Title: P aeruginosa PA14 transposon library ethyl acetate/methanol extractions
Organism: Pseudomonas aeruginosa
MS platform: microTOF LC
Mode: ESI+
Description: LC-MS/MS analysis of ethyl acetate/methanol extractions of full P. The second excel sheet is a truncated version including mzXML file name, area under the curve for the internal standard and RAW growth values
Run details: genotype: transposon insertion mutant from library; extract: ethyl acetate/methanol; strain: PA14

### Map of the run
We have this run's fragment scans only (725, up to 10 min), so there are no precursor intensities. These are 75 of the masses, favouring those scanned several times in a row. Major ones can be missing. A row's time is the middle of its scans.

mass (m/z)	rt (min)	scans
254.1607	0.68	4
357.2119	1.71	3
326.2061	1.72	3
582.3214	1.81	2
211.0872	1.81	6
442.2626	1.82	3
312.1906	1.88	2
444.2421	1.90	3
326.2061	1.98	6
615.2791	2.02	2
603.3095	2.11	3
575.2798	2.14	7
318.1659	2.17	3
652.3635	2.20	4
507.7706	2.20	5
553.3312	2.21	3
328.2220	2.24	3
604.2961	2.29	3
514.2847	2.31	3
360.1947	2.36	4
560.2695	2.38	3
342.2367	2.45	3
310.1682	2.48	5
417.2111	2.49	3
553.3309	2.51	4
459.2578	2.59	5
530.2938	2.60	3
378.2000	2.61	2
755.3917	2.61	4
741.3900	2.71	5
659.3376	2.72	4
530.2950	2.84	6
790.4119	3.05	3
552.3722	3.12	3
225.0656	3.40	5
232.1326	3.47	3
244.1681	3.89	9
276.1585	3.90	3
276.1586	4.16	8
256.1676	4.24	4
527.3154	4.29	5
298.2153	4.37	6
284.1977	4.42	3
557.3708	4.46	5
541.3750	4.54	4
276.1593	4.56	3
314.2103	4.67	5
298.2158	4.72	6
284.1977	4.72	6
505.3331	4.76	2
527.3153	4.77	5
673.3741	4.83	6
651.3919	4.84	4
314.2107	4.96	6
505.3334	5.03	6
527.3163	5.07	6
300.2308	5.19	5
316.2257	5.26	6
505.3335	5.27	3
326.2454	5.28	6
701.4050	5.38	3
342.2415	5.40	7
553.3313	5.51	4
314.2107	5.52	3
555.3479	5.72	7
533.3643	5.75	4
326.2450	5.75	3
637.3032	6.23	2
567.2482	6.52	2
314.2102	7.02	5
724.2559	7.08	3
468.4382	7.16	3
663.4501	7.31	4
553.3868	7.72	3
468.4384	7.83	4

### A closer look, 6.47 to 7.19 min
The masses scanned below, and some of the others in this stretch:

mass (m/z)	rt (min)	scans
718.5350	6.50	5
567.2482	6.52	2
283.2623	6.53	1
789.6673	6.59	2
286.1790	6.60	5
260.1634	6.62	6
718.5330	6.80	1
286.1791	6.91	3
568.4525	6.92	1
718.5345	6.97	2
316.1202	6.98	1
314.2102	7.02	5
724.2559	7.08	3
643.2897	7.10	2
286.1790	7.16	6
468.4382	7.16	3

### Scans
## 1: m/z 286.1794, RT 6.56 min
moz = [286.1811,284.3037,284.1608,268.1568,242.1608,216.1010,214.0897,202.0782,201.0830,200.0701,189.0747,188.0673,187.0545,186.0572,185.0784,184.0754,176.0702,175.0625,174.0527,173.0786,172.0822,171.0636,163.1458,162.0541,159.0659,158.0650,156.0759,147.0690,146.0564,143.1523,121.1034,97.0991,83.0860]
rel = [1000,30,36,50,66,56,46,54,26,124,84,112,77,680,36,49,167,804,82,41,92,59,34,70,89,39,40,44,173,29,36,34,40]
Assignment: Likely formula C18H23NO2 ([M+H]+, ion C18H24NO2+).

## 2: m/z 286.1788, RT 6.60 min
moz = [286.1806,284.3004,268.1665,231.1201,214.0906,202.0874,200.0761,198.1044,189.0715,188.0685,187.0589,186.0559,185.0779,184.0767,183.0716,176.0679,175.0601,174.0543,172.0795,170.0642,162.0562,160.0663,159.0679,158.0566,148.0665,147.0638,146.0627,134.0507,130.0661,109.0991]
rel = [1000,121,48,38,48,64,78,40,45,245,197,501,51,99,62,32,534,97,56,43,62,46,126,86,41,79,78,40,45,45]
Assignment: Best ion formula, uncertain: C18H24NO2+. This scan alone may not settle the call.

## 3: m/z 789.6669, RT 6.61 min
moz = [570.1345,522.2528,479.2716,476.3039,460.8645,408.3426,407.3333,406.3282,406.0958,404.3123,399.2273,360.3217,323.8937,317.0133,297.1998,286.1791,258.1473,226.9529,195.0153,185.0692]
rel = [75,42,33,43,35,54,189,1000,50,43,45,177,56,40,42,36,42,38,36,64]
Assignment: Best ion formula, uncertain: C46H90N2NaO6+. This scan alone may not settle the call. Confidence 0.73.
Peak assignments:
  m/z 297.1998 C12H29N2O6+

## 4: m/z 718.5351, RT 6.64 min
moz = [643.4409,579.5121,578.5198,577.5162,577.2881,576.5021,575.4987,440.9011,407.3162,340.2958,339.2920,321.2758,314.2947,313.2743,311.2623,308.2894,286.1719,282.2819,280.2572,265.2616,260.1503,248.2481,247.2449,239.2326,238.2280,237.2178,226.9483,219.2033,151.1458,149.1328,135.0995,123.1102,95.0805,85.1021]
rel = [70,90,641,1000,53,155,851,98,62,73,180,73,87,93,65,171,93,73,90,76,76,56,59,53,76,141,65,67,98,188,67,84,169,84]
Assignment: Likely formula C39H76NO8P ([M+H]+, ion C39H77NO8P+). Confidence 0.85. Class: Glycerophospholipids. This scan alone may not settle the call.
Peak assignments:
  m/z 85.1021 C6H13+
  m/z 149.1328 C11H17+
  m/z 247.2449 C18H31+
  m/z 260.1503 C12H22NO5+
  m/z 282.2819 C18H36NO+
  m/z 313.2743 C19H37O3+
  m/z 321.2758 C21H37O2+
  m/z 407.3162 C25H43O4+
  m/z 577.5162 C37H69O4+
  m/z 579.5121 C33H72O5P+

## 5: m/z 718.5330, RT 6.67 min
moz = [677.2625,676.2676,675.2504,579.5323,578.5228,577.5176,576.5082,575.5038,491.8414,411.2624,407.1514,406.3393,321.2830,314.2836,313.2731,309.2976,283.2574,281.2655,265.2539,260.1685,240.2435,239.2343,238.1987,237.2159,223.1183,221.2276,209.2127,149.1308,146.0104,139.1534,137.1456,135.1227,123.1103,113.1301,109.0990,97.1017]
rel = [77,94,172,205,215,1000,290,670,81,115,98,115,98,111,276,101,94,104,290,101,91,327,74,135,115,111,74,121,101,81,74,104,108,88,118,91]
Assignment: Probably PE 34:1, C39H76NO8P, as [M+H]+. Confidence 0.78.
Peak assignments:
  m/z 97.1017 C7H13+
  m/z 149.1308 C11H17+
  m/z 221.2276 C16H29+
  m/z 239.2343 C16H31O+
  m/z 265.2539 C18H33O+
  m/z 313.2731 C19H37O3+
  m/z 314.2836 C22H36N+
  m/z 575.5038 C37H67O4+
  m/z 577.5176 C37H69O4+

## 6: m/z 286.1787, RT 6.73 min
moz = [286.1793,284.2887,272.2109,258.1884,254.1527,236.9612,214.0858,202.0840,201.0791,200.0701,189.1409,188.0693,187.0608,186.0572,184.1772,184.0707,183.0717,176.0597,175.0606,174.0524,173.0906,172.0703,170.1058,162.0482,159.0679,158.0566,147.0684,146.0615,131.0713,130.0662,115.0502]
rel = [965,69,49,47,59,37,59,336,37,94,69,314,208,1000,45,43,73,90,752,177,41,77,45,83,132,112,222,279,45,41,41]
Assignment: Likely formula C18H23NO2 ([M+H]+, ion C18H24NO2+). Some main peaks are unassigned, so the spectrum may be mixed.

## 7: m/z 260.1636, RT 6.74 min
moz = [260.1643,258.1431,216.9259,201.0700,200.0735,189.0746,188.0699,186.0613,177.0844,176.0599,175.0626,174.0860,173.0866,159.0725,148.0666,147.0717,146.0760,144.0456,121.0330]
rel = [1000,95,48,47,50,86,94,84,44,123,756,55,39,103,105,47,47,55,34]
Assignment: Likely formula C16H21NO2 ([M+H]+, ion C16H22NO2+). Confidence 0.86. Class: Quinolines and derivatives.
Structure candidates for C16H21NO2 [M+H]+, most likely first:
  2-heptyl-3-hydroxy-4(1H)-Quinolone, CCCCCCCc1nc2ccccc2c(O)c1O, p=0.14
  not listed, p=0.86
Peak assignments:
  m/z 144.0456 C9H6NO+
  m/z 188.0699 C11H10NO2+ (C5H12 lost)
  m/z 260.1643 C16H22NO2+ precursor

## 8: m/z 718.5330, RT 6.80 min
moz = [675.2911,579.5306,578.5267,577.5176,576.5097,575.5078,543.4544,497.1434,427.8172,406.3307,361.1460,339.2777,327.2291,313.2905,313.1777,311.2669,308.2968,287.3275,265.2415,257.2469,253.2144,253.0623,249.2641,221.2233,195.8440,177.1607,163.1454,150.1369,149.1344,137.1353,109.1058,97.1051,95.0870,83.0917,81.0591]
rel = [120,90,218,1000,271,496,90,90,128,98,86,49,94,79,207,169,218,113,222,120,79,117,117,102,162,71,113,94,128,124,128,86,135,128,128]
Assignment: Likely formula C39H76NO8P ([M+H]+, ion C39H77NO8P+). Confidence 0.75. Class: Glycerophospholipids.
Peak assignments:
  m/z 95.0870 C7H11+
  m/z 253.2144 C16H29O2+
  m/z 257.2469 C16H33O2+
  m/z 308.2968 C20H38NO+
  m/z 313.2905 C23H37+
  m/z 406.3307 C25H44NO3+
  m/z 543.4544 C32H64O4P+
  m/z 575.5078 C37H67O4+
  m/z 576.5097 C33H71NO4P+
  m/z 577.5176 C37H69O4+
  m/z 578.5267 C33H73NO4P+

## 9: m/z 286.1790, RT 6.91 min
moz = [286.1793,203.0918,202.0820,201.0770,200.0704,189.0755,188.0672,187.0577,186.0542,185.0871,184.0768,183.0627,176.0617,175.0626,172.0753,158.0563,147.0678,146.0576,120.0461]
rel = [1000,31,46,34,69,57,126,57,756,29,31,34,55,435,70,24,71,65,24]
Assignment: Probably not a sample metabolite as such: calcium adduct ion, CaC15H29NNa+. Confidence 0.79.

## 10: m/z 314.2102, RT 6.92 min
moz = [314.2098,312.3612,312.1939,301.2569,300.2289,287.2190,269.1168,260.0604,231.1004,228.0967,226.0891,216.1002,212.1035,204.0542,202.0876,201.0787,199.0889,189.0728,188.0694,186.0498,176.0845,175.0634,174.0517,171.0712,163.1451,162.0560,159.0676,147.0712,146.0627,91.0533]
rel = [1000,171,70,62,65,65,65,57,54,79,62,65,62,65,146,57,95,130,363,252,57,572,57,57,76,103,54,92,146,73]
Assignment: Likely formula C20H27NO2 ([M+H]+, ion C20H28NO2+).

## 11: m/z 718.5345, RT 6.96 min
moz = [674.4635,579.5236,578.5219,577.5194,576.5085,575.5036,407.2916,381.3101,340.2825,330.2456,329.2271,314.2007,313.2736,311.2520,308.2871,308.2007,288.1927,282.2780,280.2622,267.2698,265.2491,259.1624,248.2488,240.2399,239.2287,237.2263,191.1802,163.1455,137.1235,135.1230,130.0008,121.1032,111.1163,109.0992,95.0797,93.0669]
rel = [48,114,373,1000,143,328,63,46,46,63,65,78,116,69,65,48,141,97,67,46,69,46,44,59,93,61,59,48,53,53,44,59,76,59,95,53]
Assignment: Likely formula C39H76NO8P ([M+H]+, ion C39H77NO8P+). Confidence 0.95. Class: Glycerophospholipids.
Peak assignments:
  m/z 111.1163 C8H15+
  m/z 191.1802 C14H23+
  m/z 267.2698 C18H35O+
  m/z 280.2622 C18H34NO+
  m/z 282.2780 C18H36NO+
  m/z 313.2736 C19H37O3+
  m/z 330.2456 C21H32NO2+
  m/z 340.2825 C20H38NO3+
  m/z 381.3101 C20H46O4P+
  m/z 407.2916 C21H44O5P+
  m/z 575.5036 C37H67O4+
  m/z 577.5194 C37H69O4+

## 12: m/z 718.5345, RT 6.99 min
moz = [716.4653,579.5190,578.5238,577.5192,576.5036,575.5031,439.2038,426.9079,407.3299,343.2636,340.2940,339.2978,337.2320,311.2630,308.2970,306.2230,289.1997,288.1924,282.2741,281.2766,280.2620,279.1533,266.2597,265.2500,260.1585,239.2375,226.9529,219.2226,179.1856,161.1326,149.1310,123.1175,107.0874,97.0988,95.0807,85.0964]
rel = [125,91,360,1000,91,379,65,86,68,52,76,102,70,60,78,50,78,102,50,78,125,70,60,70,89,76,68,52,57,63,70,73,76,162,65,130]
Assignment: Likely formula C39H76NO8P ([M+H]+, ion C39H77NO8P+). Confidence 0.95. Class: Glycerophospholipids.
Peak assignments:
  m/z 107.0874 C8H11+
  m/z 123.1175 C9H15+
  m/z 149.1310 C11H17+
  m/z 161.1326 C12H17+
  m/z 239.2375 C16H31O+
  m/z 265.2500 C18H33O+
  m/z 280.2620 C18H34NO+
  m/z 289.1997 C15H29O5+
  m/z 306.2230 C22H28N+
  m/z 308.2970 C20H38NO+
  m/z 343.2636 C23H35O2+
  m/z 407.3299 C22H48O4P+
  m/z 575.5031 C37H67O4+
  m/z 577.5192 C37H69O4+

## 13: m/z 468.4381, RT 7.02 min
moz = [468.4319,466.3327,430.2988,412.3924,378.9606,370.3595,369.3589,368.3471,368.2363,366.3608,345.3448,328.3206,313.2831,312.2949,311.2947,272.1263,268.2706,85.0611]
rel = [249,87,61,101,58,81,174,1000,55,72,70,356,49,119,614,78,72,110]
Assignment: Likely CCCCCCCCCCCCCCCCCC(=O)OCCN1C(C)(C)CC(O)CC1(C)C or a close isomer (C29H57NO3, [M+H]+). Confidence 0.74.
Peak assignments:
  m/z 311.2947 C20H39O2+
  m/z 328.3206 C20H42NO2+

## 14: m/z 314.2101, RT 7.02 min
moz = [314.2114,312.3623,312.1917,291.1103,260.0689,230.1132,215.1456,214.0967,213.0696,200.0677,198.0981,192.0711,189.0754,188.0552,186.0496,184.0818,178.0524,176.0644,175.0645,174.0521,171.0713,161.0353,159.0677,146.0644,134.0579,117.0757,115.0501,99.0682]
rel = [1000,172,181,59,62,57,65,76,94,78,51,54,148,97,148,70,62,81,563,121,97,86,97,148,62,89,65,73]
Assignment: Best ion formula, uncertain: C20H28NO2+. This scan alone may not settle the call.

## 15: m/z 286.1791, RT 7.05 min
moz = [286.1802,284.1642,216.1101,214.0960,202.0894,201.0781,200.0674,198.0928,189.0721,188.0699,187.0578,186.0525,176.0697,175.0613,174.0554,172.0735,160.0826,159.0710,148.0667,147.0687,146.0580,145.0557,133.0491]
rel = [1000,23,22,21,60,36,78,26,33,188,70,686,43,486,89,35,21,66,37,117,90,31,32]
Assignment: Probably not a sample metabolite as such: calcium adduct ion, CaC15H29NNa+. Confidence 0.79.

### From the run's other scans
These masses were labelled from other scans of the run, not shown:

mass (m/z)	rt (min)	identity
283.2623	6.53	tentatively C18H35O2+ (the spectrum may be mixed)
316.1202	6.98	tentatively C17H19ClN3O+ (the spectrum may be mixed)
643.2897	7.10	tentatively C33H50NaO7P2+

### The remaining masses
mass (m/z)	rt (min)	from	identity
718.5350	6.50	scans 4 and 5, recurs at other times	likely PE 34:1, C39H76NO8P [M+H]+ (perhaps background, or a peak's tail)
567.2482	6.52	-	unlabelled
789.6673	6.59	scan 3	tentatively C46H90N2NaO6+
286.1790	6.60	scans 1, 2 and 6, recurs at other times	probably C18H23NO2 [M+H]+ (perhaps background, or a peak's tail)
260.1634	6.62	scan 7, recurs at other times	probably C16H21NO2 [M+H]+ (perhaps background, or a peak's tail)
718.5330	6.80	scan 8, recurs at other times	probably C39H76NO8P [M+H]+ (perhaps background, or a peak's tail)
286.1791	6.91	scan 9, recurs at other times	probably a calcium adduct ion (perhaps background, or a peak's tail)
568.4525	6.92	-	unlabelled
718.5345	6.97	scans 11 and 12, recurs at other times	probably C39H76NO8P [M+H]+ (perhaps background, or a peak's tail)
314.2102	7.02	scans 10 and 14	probably C20H27NO2 [M+H]+
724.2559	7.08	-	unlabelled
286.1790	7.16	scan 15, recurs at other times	probably a calcium adduct ion (perhaps background, or a peak's tail)
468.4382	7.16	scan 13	likely CCCCCCCCCCCCCCCCCC(=O)OCCN1C(C)(C)CC(O)CC1(C)C or an isomer, C29H57NO3 [M+H]+, usually a lab contaminant